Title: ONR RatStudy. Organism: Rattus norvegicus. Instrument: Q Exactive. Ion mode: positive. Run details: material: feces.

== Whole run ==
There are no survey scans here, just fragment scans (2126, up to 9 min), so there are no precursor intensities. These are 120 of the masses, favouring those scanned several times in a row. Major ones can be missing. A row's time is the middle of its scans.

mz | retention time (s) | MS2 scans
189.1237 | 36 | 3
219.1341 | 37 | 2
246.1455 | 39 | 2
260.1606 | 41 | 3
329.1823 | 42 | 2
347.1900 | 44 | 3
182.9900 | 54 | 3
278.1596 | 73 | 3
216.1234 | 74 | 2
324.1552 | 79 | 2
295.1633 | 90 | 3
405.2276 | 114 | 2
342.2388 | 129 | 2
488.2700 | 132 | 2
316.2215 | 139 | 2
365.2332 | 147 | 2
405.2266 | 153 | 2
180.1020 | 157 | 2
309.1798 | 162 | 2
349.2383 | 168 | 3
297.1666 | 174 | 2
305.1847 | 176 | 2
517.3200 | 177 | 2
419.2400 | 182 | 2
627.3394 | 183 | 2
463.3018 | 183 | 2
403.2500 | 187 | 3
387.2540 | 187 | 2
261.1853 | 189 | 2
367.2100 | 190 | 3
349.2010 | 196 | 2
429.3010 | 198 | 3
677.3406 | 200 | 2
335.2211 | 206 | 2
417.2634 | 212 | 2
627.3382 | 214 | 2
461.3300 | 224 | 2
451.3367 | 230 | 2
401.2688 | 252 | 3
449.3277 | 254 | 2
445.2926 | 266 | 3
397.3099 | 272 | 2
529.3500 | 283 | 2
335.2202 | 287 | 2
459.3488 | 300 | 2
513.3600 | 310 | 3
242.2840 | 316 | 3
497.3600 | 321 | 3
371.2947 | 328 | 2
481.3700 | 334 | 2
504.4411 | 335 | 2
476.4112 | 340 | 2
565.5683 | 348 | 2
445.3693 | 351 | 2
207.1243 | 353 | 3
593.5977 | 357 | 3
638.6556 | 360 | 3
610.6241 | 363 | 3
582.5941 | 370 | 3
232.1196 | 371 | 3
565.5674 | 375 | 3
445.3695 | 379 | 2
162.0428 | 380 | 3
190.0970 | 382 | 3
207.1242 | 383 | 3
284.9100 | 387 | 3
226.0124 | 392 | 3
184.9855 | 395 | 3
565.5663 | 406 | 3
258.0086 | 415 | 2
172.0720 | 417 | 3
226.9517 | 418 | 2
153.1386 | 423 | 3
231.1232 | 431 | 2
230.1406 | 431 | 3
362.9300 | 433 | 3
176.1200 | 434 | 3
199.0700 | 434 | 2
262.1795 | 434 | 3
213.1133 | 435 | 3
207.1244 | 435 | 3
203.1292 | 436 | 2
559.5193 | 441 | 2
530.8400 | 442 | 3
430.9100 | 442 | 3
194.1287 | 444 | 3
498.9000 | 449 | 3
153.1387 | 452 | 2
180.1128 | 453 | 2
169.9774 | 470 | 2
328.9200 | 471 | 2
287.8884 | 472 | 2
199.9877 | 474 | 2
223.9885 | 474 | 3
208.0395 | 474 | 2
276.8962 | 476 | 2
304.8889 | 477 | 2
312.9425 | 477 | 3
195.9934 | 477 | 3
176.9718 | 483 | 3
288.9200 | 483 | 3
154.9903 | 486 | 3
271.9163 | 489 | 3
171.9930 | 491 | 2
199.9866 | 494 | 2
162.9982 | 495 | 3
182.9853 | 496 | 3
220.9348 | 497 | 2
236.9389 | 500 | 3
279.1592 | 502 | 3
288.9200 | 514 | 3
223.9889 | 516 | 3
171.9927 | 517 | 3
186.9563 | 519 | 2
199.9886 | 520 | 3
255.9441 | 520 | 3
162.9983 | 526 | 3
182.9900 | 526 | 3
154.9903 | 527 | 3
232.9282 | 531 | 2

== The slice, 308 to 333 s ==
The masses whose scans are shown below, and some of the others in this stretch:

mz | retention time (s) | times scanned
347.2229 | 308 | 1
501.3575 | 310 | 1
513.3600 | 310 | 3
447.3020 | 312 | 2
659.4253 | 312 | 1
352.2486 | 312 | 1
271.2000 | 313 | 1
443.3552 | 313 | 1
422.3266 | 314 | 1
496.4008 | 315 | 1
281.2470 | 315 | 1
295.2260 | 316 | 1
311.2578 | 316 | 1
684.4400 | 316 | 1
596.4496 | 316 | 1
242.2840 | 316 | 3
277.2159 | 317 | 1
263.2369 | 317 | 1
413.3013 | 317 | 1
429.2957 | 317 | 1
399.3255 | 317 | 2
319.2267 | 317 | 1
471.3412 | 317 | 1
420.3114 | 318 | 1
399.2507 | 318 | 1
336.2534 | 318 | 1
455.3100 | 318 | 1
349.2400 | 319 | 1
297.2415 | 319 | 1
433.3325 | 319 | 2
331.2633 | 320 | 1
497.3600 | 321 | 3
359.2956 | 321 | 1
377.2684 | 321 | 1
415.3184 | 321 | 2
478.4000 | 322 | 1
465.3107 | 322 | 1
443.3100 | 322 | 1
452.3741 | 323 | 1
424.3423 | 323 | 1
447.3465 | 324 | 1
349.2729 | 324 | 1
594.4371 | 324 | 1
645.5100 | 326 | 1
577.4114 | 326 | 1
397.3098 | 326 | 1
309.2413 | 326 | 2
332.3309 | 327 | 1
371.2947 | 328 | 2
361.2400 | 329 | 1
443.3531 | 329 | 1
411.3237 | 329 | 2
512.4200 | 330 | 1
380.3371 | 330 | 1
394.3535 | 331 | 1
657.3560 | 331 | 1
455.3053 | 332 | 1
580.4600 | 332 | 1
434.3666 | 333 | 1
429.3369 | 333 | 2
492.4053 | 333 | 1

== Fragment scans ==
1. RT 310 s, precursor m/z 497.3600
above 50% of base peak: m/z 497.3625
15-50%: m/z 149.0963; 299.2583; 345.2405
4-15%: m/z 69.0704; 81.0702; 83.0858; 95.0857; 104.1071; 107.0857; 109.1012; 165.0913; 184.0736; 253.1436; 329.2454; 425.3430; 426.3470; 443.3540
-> Low-mass fragments fit 109.1012 C8H13+, 107.0857 C8H11+, 104.1071 C5H14NO+, 95.0857 C7H11+, 83.0858 C6H11+, 81.0702 C6H9+, 69.0704 C5H9+. Often a marker: 104.1071 (choline); isomers are possible.

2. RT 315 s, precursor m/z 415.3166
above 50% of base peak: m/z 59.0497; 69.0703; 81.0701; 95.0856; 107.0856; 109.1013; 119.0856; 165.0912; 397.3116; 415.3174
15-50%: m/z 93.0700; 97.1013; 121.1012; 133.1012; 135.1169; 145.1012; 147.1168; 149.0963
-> Low-mass fragments fit 147.1168 C11H15+, 145.1012 C11H13+, 135.1169 C10H15+, 133.1012 C10H13+, 121.1012 C9H13+, 119.0856 C9H11+, 109.1013 C8H13+, 107.0856 C8H11+, 97.1013 C7H13+, 95.0856 C7H11+, 93.0700 C7H9+, 81.0701 C6H9+, 69.0703 C5H9+, 59.0497 C3H7O+.

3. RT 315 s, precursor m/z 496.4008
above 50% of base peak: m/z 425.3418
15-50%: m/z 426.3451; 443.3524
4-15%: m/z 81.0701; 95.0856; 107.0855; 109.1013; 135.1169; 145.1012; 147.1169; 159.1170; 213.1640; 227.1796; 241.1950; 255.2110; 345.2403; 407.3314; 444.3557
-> Likely formula C29H50O5 ([M+NH4]+, ion C29H54NO5+). (p = 0.97).
Peak formulas, by exact mass:
- 81.0701: C6H9+
- 95.0856: C7H11+
- 107.0855: C8H11+
- 109.1013: C8H13+
- 135.1169: C10H15+
- 145.1012: C11H13+
- 147.1169: C11H15+
- 159.1170: C12H15+
- 213.1640: C16H21+
- 227.1796: C17H23+
- 241.1950: C18H25+
- 255.2110: C19H27+
- 407.3314: C29H43O+
- 425.3418: C29H45O2+
- 443.3524: C29H47O3+ loss of 2 H2O + NH3

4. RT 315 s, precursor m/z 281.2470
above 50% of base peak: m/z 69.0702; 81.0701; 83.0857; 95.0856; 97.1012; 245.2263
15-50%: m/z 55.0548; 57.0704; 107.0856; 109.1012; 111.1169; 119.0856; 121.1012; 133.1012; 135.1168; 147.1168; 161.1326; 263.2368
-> Composition C18H33O2+; not identified further. (p = 1.00). Class: Fatty Acyls.
Peak formulas, by exact mass:
- 55.0548: C4H7+
- 57.0704: C4H9+
- 69.0702: C5H9+
- 81.0701: C6H9+
- 83.0857: C6H11+ loss of C12H22O2
- 95.0856: C7H11+ loss of C11H22O2
- 97.1012: C7H13+ loss of C11H20O2
- 107.0856: C8H11+ loss of C10H22O2
- 109.1012: C8H13+ loss of C10H20O2
- 111.1169: C8H15+ loss of C10H18O2
- 119.0856: C9H11+
- 121.1012: C9H13+ loss of C9H20O2
- 133.1012: C10H13+
- 135.1168: C10H15+ loss of C8H18O2
- 147.1168: C11H15+
- 245.2263: C18H29+ loss of 2 H2O
- 263.2368: C18H31O+ loss of H2O

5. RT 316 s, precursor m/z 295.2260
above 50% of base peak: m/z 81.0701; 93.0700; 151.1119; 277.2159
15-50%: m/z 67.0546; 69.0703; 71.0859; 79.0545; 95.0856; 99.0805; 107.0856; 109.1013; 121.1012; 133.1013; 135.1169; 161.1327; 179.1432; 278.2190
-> Composition C18H31O3+; not identified further. (p = 1.00). Class: Fatty Acyls.
Peak formulas, by exact mass:
- 67.0546: C5H7+
- 69.0703: C5H9+
- 71.0859: C5H11+
- 79.0545: C6H7+
- 81.0701: C6H9+
- 93.0700: C7H9+
- 95.0856: C7H11+
- 99.0805: C6H11O+ loss of C12H20O2
- 107.0856: C8H11+ loss of C10H20O3
- 109.1013: C8H13+ loss of C10H18O3
- 121.1012: C9H13+ loss of C9H18O3
- 133.1013: C10H13+ loss of C8H18O3
- 135.1169: C10H15+ loss of C8H16O3
- 151.1119: C10H15O+ loss of C8H16O2
- 161.1327: C12H17+ loss of C6H14O3
- 179.1432: C12H19O+ loss of C6H12O2
- 277.2159: C18H29O2+ loss of H2O

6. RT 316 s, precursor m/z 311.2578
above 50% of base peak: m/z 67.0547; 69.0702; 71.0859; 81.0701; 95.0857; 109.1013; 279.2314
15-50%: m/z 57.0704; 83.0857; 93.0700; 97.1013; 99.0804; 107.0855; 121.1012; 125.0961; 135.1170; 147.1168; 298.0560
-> Composition C19H35O3+; not identified further. (p = 1.00).
Peak formulas, by exact mass:
- 57.0704: C4H9+
- 67.0547: C5H7+
- 69.0702: C5H9+
- 71.0859: C5H11+
- 81.0701: C6H9+
- 83.0857: C6H11+
- 93.0700: C7H9+
- 95.0857: C7H11+
- 97.1013: C7H13+
- 99.0804: C6H11O+
- 107.0855: C8H11+
- 109.1013: C8H13+
- 121.1012: C9H13+ loss of C10H22O3
- 125.0961: C8H13O+ loss of C11H22O2
- 135.1170: C10H15+ loss of C9H20O3
- 147.1168: C11H15+
- 279.2314: C18H31O2+ loss of CH4O

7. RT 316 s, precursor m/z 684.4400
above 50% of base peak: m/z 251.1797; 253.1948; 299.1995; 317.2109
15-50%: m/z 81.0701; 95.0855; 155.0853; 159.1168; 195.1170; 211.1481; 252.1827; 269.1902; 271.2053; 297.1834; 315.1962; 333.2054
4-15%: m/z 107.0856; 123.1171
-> Low-mass fragments fit 159.1168 C12H15+, 155.0853 C12H11+, 123.1171 C9H15+, 107.0856 C8H11+, 95.0855 C7H11+, 81.0701 C6H9+.

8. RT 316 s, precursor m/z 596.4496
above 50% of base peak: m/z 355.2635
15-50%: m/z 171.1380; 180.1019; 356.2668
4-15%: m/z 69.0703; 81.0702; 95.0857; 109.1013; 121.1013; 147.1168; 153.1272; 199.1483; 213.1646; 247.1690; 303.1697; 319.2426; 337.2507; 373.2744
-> Low-mass fragments fit 147.1168 C11H15+, 109.1013 C8H13+, 95.0857 C7H11+, 81.0702 C6H9+, 69.0703 C5H9+.

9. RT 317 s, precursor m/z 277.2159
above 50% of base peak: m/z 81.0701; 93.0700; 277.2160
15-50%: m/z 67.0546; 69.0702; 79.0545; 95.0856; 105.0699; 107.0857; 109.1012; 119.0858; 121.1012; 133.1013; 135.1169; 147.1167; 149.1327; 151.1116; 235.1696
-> Composition C18H29O2+; not identified further. (p = 1.00).
Peak formulas, by exact mass:
- 67.0546: C5H7+
- 69.0702: C5H9+
- 79.0545: C6H7+ loss of C12H22O2
- 81.0701: C6H9+ loss of C12H20O2
- 93.0700: C7H9+ loss of C11H20O2
- 95.0856: C7H11+ loss of C11H18O2
- 105.0699: C8H9+ loss of C10H20O2
- 107.0857: C8H11+ loss of C10H18O2
- 109.1012: C8H13+ loss of C10H16O2
- 119.0858: C9H11+ loss of C9H18O2
- 121.1012: C9H13+ loss of C9H16O2
- 133.1013: C10H13+ loss of C8H16O2
- 135.1169: C10H15+ loss of C8H14O2
- 147.1167: C11H15+ loss of C7H14O2
- 149.1327: C11H17+ loss of C7H12O2
- 151.1116: C10H15O+ loss of C8H14O
- 235.1696: C15H23O2+ loss of C3H6
- 277.2160: precursor

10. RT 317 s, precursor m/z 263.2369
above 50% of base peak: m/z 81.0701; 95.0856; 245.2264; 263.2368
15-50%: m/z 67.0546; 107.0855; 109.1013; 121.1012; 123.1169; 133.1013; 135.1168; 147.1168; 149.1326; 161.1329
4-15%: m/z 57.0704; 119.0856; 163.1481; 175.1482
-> Composition C18H31O+; not identified further. (p = 1.00). Class: Fatty Acyls.
Peak formulas, by exact mass:
- 57.0704: C4H9+
- 67.0546: C5H7+ loss of C13H24O
- 81.0701: C6H9+ loss of C12H22O
- 95.0856: C7H11+ loss of C11H20O
- 107.0855: C8H11+ loss of C10H20O
- 109.1013: C8H13+ loss of C10H18O
- 119.0856: C9H11+ loss of C9H20O
- 121.1012: C9H13+ loss of C9H18O
- 123.1169: C9H15+ loss of C9H16O
- 133.1013: C10H13+ loss of C8H18O
- 135.1168: C10H15+ loss of C8H16O
- 147.1168: C11H15+ loss of C7H16O
- 149.1326: C11H17+ loss of C7H14O
- 161.1329: C12H17+ loss of C6H14O
- 163.1481: C12H19+ loss of C6H12O
- 175.1482: C13H19+ loss of C5H12O
- 245.2264: C18H29+ loss of H2O
- 263.2368: precursor

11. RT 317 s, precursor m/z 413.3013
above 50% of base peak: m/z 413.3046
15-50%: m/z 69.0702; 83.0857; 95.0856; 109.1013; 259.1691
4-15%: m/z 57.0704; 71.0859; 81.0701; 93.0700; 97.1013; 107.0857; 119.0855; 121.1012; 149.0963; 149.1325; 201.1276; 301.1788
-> Candidate ion formulas, none certain: C22H41N2O5+ 0.75; C25H42NaO3+ 0.23. The first would be C22H40N2O5 as [M+H]+. If C22H41N2O5+: assigned product ions: 201.1276 C14H17O+, 149.1325 C11H17+, 149.0963 C10H13O+, 121.1012 C9H13+, 119.0855 C9H11+, 109.1013 C8H13+, 107.0857 C8H11+, 97.1013 C7H13+, 95.0856 C7H11+, 93.0700 C7H9+, 83.0857 C6H11+, 81.0701 C6H9+, 71.0859 C5H11+, 69.0702 C5H9+, 57.0704 C4H9+.

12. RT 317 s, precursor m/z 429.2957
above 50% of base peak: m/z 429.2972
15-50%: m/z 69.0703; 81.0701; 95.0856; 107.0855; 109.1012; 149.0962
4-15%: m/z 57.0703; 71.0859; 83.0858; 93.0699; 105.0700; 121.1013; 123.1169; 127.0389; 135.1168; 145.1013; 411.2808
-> Low-mass fragments fit 145.1013 C11H13+, 135.1168 C10H15+, 123.1169 C9H15+, 121.1013 C9H13+, 109.1012 C8H13+, 107.0855 C8H11+, 105.0700 C8H9+, 95.0856 C7H11+, 93.0699 C7H9+, 83.0858 C6H11+, 81.0701 C6H9+, 71.0859 C5H11+, 69.0703 C5H9+, 57.0703 C4H9+. Candidate ion formulas, none certain: C22H41N2O6+ 0.24; C25H42NaO4+ 0.15. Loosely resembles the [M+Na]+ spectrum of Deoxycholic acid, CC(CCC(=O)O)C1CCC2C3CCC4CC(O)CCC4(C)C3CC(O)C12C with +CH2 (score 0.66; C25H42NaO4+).

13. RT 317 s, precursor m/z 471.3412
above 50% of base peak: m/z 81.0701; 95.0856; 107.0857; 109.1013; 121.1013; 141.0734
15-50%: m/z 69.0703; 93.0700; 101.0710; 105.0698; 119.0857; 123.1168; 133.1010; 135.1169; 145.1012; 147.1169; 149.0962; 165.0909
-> Low-mass fragments fit 147.1169 C11H15+, 145.1012 C11H13+, 135.1169 C10H15+, 133.1010 C10H13+, 123.1168 C9H15+, 121.1013 C9H13+, 119.0857 C9H11+, 109.1013 C8H13+, 107.0857 C8H11+, 105.0698 C8H9+, 101.0710 C4H9N2O+, 95.0856 C7H11+, 93.0700 C7H9+, 81.0701 C6H9+, 69.0703 C5H9+.

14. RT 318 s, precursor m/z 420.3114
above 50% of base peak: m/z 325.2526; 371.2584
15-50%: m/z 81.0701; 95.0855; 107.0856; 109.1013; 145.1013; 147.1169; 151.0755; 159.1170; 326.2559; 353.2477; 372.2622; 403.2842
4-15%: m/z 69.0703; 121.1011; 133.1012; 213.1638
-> Composition C25H42NO4+; not identified further. (p = 1.00). Class: Steroids and steroid derivatives.
Peak formulas, by exact mass:
- 69.0703: C5H9+
- 81.0701: C6H9+
- 95.0855: C7H11+
- 107.0856: C8H11+
- 109.1013: C8H13+
- 121.1011: C9H13+
- 133.1012: C10H13+
- 145.1013: C11H13+
- 147.1169: C11H15+
- 151.0755: C9H11O2+
- 159.1170: C12H15+
- 213.1638: C16H21+
- 325.2526: C23H33O+
- 353.2477: C24H33O2+
- 371.2584: C24H35O3+
- 403.2842: C25H39O4+ loss of NH3

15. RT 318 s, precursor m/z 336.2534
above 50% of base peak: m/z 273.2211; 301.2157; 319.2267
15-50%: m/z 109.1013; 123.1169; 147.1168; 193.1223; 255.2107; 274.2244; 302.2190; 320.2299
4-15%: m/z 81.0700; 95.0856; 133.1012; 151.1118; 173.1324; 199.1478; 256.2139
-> Composition C20H34NO3+; not identified further. (p = 1.00). Class: Prenol lipids.
Peak formulas, by exact mass:
- 81.0700: C6H9+
- 95.0856: C7H11+
- 109.1013: C8H13+
- 123.1169: C9H15+
- 133.1012: C10H13+
- 147.1168: C11H15+ loss of C9H19NO3
- 151.1118: C10H15O+ loss of C10H19NO2
- 173.1324: C13H17+ loss of C7H17NO3
- 193.1223: C12H17O2+ loss of C8H17NO
- 255.2107: C19H27+
- 273.2211: C19H29O+ loss of CH5NO2
- 301.2157: C20H29O2+ loss of H2O + NH3
- 319.2267: C20H31O3+ loss of NH3

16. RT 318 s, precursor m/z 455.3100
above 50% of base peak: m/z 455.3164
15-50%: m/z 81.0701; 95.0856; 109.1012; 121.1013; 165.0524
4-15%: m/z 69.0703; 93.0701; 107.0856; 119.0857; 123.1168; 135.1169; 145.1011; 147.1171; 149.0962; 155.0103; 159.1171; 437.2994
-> Precursor loses H2O to 437.2994. Low-mass fragments fit 159.1171 C12H15+, 147.1171 C11H15+, 145.1011 C11H13+, 135.1169 C10H15+, 123.1168 C9H15+, 121.1013 C9H13+, 119.0857 C9H11+, 109.1012 C8H13+, 107.0856 C8H11+, 95.0856 C7H11+, 93.0701 C7H9+, 81.0701 C6H9+, 69.0703 C5H9+.

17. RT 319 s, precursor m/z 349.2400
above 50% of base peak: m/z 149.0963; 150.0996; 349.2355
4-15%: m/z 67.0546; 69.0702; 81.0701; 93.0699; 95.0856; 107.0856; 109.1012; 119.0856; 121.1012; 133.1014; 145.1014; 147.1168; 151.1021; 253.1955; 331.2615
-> Ion formula probably C21H33O4+. (p = 0.70).
Peak formulas, by exact mass:
- 67.0546: C5H7+
- 69.0702: C5H9+
- 81.0701: C6H9+
- 93.0699: C7H9+
- 95.0856: C7H11+
- 107.0856: C8H11+
- 109.1012: C8H13+
- 119.0856: C9H11+
- 121.1012: C9H13+
- 133.1014: C10H13+
- 145.1014: C11H13+
- 147.1168: C11H15+
- 149.0963: C10H13O+
- 253.1955: C19H25+
- 349.2355: precursor

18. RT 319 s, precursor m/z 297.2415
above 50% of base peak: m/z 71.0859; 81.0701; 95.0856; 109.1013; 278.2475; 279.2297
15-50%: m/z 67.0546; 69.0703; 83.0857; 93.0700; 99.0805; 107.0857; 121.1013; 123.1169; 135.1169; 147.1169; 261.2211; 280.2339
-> Composition C18H33O3+; not identified further. (p = 1.00).
Peak formulas, by exact mass:
- 67.0546: C5H7+
- 69.0703: C5H9+
- 71.0859: C5H11+
- 81.0701: C6H9+
- 83.0857: C6H11+
- 93.0700: C7H9+
- 95.0856: C7H11+
- 99.0805: C6H11O+ loss of C12H22O2
- 107.0857: C8H11+ loss of C10H22O3
- 109.1013: C8H13+ loss of C10H20O3
- 121.1013: C9H13+ loss of C9H20O3
- 123.1169: C9H15+ loss of C9H18O3
- 135.1169: C10H15+ loss of C8H18O3
- 147.1169: C11H15+
- 261.2211: C18H29O+ loss of 2 H2O

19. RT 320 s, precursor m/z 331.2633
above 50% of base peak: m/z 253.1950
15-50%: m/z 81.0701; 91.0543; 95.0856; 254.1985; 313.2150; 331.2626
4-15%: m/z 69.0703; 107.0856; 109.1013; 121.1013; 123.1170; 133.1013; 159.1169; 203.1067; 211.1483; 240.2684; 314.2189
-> Likely formula C22H34O2 ([M+H]+, ion C22H35O2+). (p = 0.85).
Peak formulas, by exact mass:
- 69.0703: C5H9+
- 81.0701: C6H9+
- 91.0543: C7H7+
- 95.0856: C7H11+
- 107.0856: C8H11+
- 109.1013: C8H13+
- 121.1013: C9H13+
- 123.1170: C9H15+
- 133.1013: C10H13+ loss of C12H22O2
- 159.1169: C12H15+ loss of C10H20O2
- 203.1067: C13H15O2+ loss of C9H20
- 253.1950: C19H25+
- 331.2626: precursor

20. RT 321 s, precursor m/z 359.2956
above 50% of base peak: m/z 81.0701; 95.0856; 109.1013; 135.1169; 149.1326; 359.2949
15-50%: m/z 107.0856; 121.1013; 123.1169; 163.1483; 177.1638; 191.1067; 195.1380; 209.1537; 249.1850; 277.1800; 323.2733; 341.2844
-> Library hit: Lithocholic acid; C24H40O3; [M+H-H2O]+; C(C)(CCC(=O)O)C1CCC2C3CCC4CC(O)CCC4(C)C3CCC12C. Compound class: Lipids and lipid-like molecules / Steroids and steroid derivatives.
Peak formulas, by exact mass:
- 81.0701: C6H9+
- 95.0856: C7H11+
- 107.0856: C8H11+
- 109.1013: C8H13+
- 121.1013: C9H13+
- 123.1169: C9H15+
- 135.1169: C10H15+
- 149.1326: C11H17+
- 163.1483: C12H19+ loss of C12H20O2
- 177.1638: C13H21+ loss of C11H18O2
- 195.1380: C12H19O2+ loss of C12H20
- 209.1537: C13H21O2+ loss of C11H18
- 249.1850: C16H25O2+ loss of C8H14
- 323.2733: C24H35+ loss of 2 H2O
- 341.2844: C24H37O+ loss of H2O
- 359.2949: precursor

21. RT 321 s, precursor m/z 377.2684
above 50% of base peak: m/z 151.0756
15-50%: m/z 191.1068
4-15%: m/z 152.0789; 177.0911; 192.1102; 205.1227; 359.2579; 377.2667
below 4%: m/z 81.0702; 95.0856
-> Composition C23H37O4+; not identified further. (p = 0.96). Class: Benzopyrans.
Peak formulas, by exact mass:
- 151.0756: C9H11O2+
- 177.0911: C11H13O2+
- 191.1068: C12H15O2+ loss of C11H22O2
- 205.1227: C13H17O2+ loss of C10H20O2
- 359.2579: C23H35O3+ loss of H2O
- 377.2667: precursor

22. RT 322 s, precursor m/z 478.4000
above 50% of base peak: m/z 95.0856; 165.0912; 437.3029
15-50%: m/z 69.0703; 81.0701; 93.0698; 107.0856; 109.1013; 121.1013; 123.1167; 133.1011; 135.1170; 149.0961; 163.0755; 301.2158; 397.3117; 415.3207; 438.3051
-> Low-mass fragments fit 135.1170 C10H15+, 133.1011 C10H13+, 123.1167 C9H15+, 121.1013 C9H13+, 109.1013 C8H13+, 107.0856 C8H11+, 95.0856 C7H11+, 93.0698 C7H9+, 81.0701 C6H9+, 69.0703 C5H9+.

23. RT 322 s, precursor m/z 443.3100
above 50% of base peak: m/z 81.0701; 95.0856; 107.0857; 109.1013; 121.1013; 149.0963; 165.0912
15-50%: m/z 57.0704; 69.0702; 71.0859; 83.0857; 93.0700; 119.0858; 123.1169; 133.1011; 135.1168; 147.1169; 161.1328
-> Ion formula probably C26H44NaO4+. (p = 0.71).
Peak formulas, by exact mass:
- 57.0704: C4H9+
- 69.0702: C5H9+
- 71.0859: C5H11+
- 81.0701: C6H9+
- 83.0857: C6H11+
- 93.0700: C7H9+
- 95.0856: C7H11+
- 107.0857: C8H11+
- 109.1013: C8H13+
- 119.0858: C9H11+
- 121.1013: C9H13+
- 123.1169: C9H15+
- 133.1011: C10H13+
- 135.1168: C10H15+
- 147.1169: C11H15+
- 149.0963: C10H13O+
- 161.1328: C12H17+
- 165.0912: C10H13O2+
Possible structures for C26H44O4 [M+Na]+ (probability):
- Obeticholic acid, CCC1C(O)C2C3CCC(C(C)CCC(=O)O)C3(C)CCC2C2(C)CCC(O)CC12, p=0.11
- CC(CCC(=O)O)C1CCC2C3CCC4CC(OCCO)CCC4(C)C3CCC12C, p=0.04
- other, p=0.85

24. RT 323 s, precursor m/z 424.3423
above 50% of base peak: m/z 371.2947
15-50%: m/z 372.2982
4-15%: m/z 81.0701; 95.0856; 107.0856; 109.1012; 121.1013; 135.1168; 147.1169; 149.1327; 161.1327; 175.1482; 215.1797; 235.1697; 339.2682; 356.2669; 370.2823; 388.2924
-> Likely Methyl Deoxycholate, COC(=O)CCC(C)C1CCC2C3CCC4CC(O)CCC4(C)C3CC(O)C12C or a close isomer (C25H42O4, [M+NH4]+). (p = 0.87).
Peak formulas, by exact mass:
- 81.0701: C6H9+
- 95.0856: C7H11+
- 107.0856: C8H11+
- 109.1012: C8H13+
- 121.1013: C9H13+
- 135.1168: C10H15+
- 147.1169: C11H15+
- 149.1327: C11H17+
- 161.1327: C12H17+
- 175.1482: C13H19+
- 215.1797: C16H23+
- 235.1697: C15H23O2+ loss of C10H23NO2
- 339.2682: C24H35O+
- 371.2947: C25H39O2+ loss of 2 H2O + NH3
Possible structures for C25H42O4 [M+NH4]+ (probability):
- Methyl Deoxycholate, COC(=O)CCC(C)C1CCC2C3CCC4CC(O)CCC4(C)C3CC(O)C12C, p=0.38
- COC(=O)CCC(C)C1CCC2C3C(O)CC4CC(O)CCC4(C)C3CCC12C, p=0.08
- COC(=O)CCC(C)C1CCC2C3CC(O)C4CC(O)CCC4(C)C3CCC12C, p=0.04
- COC(=O)CCC(C)C1CCC2C3CCC4CC(O)CCC4(C)C3C(O)CC12C, p=0.03
- other, p=0.47

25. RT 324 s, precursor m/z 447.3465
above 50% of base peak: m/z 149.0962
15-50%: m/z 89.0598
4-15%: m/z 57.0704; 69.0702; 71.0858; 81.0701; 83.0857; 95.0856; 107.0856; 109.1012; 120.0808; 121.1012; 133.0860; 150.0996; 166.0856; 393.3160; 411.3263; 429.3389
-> Ion formula probably C28H47O4+. A better scan would help confirm this. (p = 0.89).
Peak formulas, by exact mass:
- 57.0704: C4H9+
- 69.0702: C5H9+
- 71.0858: C5H11+
- 81.0701: C6H9+
- 83.0857: C6H11+
- 95.0856: C7H11+
- 107.0856: C8H11+
- 109.1012: C8H13+
- 121.1012: C9H13+
- 149.0962: C10H13O+
- 393.3160: C28H41O+ loss of 3 H2O
- 411.3263: C28H43O2+ loss of 2 H2O
- 429.3389: C28H45O3+ loss of H2O
Possible structures for C28H46O4 [M+H]+ (probability):
- CC1=C(C)C(=O)C(CCC(C)CCCC(C)CCCC(C)CCCC(C)C(=O)O)=CC1=O, p=0.07
- 13'-Carboxy-gamma-tocopherol, Cc1c(O)cc2c(c1C)OC(C)(CCCC(C)CCCC(C)CCCC(C)C(=O)O)CC2, p=0.05
- other, p=0.88

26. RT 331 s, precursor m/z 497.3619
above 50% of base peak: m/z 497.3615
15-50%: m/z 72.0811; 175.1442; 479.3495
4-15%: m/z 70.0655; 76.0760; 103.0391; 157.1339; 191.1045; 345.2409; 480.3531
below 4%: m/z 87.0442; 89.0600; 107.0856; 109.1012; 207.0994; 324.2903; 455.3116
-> Precursor loses H2O to 479.3495. Low-mass fragments fit 109.1012 C8H13+, 107.0856 C8H11+, 103.0391 C4H7O3+, 89.0600 C4H9O2+, 87.0442 C4H7O2+, 76.0760 C3H10NO+, 72.0811 C4H10N+, 70.0655 C4H8N+. Often a marker: 70.0655 (proline immonium); isomers are possible. Candidate ion formulas, none certain: C27H49N2O6+ 0.28.

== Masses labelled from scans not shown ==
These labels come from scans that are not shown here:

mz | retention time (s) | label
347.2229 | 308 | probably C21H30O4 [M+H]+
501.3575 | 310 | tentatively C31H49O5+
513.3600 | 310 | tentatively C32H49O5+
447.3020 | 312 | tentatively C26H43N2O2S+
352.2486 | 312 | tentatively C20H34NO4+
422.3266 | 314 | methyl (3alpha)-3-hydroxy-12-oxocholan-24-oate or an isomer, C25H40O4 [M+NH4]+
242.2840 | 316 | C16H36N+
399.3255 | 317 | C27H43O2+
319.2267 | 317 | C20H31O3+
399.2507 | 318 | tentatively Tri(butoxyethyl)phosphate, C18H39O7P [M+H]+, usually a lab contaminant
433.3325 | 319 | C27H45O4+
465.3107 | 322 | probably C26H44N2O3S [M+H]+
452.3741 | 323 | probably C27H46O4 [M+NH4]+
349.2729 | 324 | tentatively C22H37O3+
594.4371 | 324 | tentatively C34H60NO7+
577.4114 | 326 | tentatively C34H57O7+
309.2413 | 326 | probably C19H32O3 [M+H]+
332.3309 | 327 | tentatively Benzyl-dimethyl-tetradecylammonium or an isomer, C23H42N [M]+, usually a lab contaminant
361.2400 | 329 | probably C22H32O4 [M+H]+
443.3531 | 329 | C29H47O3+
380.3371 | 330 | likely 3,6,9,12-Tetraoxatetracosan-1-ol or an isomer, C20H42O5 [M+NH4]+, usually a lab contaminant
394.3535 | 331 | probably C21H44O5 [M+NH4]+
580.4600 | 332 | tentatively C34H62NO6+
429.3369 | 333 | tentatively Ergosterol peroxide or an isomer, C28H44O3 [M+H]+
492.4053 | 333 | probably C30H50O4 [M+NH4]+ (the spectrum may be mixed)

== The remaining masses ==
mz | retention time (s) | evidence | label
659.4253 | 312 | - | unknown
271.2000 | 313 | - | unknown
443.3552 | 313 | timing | probably [M+H-2H2O]+ of the molecule that gives 496.4008 (C29H50O5)
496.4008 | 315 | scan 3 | probably C29H50O5 [M+NH4]+
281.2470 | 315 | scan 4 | C18H33O2+
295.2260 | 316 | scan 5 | C18H31O3+
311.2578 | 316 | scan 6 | C19H35O3+
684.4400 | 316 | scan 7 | unknown
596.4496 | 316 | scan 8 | unknown
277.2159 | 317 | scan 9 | C18H29O2+
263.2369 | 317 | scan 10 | C18H31O+
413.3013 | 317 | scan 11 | unknown
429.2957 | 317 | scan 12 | unknown
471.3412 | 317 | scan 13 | unknown
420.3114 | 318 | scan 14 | C25H42NO4+
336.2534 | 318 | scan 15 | C20H34NO3+
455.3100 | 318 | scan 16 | unknown
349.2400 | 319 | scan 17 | tentatively C21H33O4+
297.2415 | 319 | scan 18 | C18H33O3+
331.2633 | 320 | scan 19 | probably C22H34O2 [M+H]+
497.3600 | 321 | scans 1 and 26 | unknown
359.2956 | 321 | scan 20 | putatively Lithocholic acid, C24H40O3 [M+H-H2O]+
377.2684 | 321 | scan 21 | C23H37O4+
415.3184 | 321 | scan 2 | unknown
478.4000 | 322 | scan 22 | unknown
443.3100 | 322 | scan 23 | tentatively C26H44NaO4+
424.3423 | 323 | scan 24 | likely Methyl Deoxycholate or an isomer, C25H42O4 [M+NH4]+
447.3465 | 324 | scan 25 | tentatively C28H47O4+
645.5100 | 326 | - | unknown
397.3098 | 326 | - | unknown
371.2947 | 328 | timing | probably [M+H-2H2O]+ of the molecule that gives 424.3423 (likely Methyl Deoxycholate or an isomer)
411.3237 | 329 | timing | probably [M+H-H2O]+ of the molecule that gives 429.3369 (tentatively Ergosterol peroxide or an isomer)
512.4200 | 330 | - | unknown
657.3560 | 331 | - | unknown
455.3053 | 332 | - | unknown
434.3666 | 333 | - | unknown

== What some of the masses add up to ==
- At 315 s, 2 masses probably come from one molecule, C29H50O5: 496.4008 [M+NH4]+ and 443.3552 [M+H-2H2O]+.
- At 323 s, 2 masses probably come from one molecule, likely Methyl Deoxycholate or an isomer (C25H42O4): 424.3423 [M+NH4]+ and 371.2947 [M+H-2H2O]+.
- At 333 s, 2 masses probably come from one molecule, tentatively Ergosterol peroxide or an isomer (C28H44O3): 429.3369 [M+H]+ and 411.3237 [M+H-H2O]+.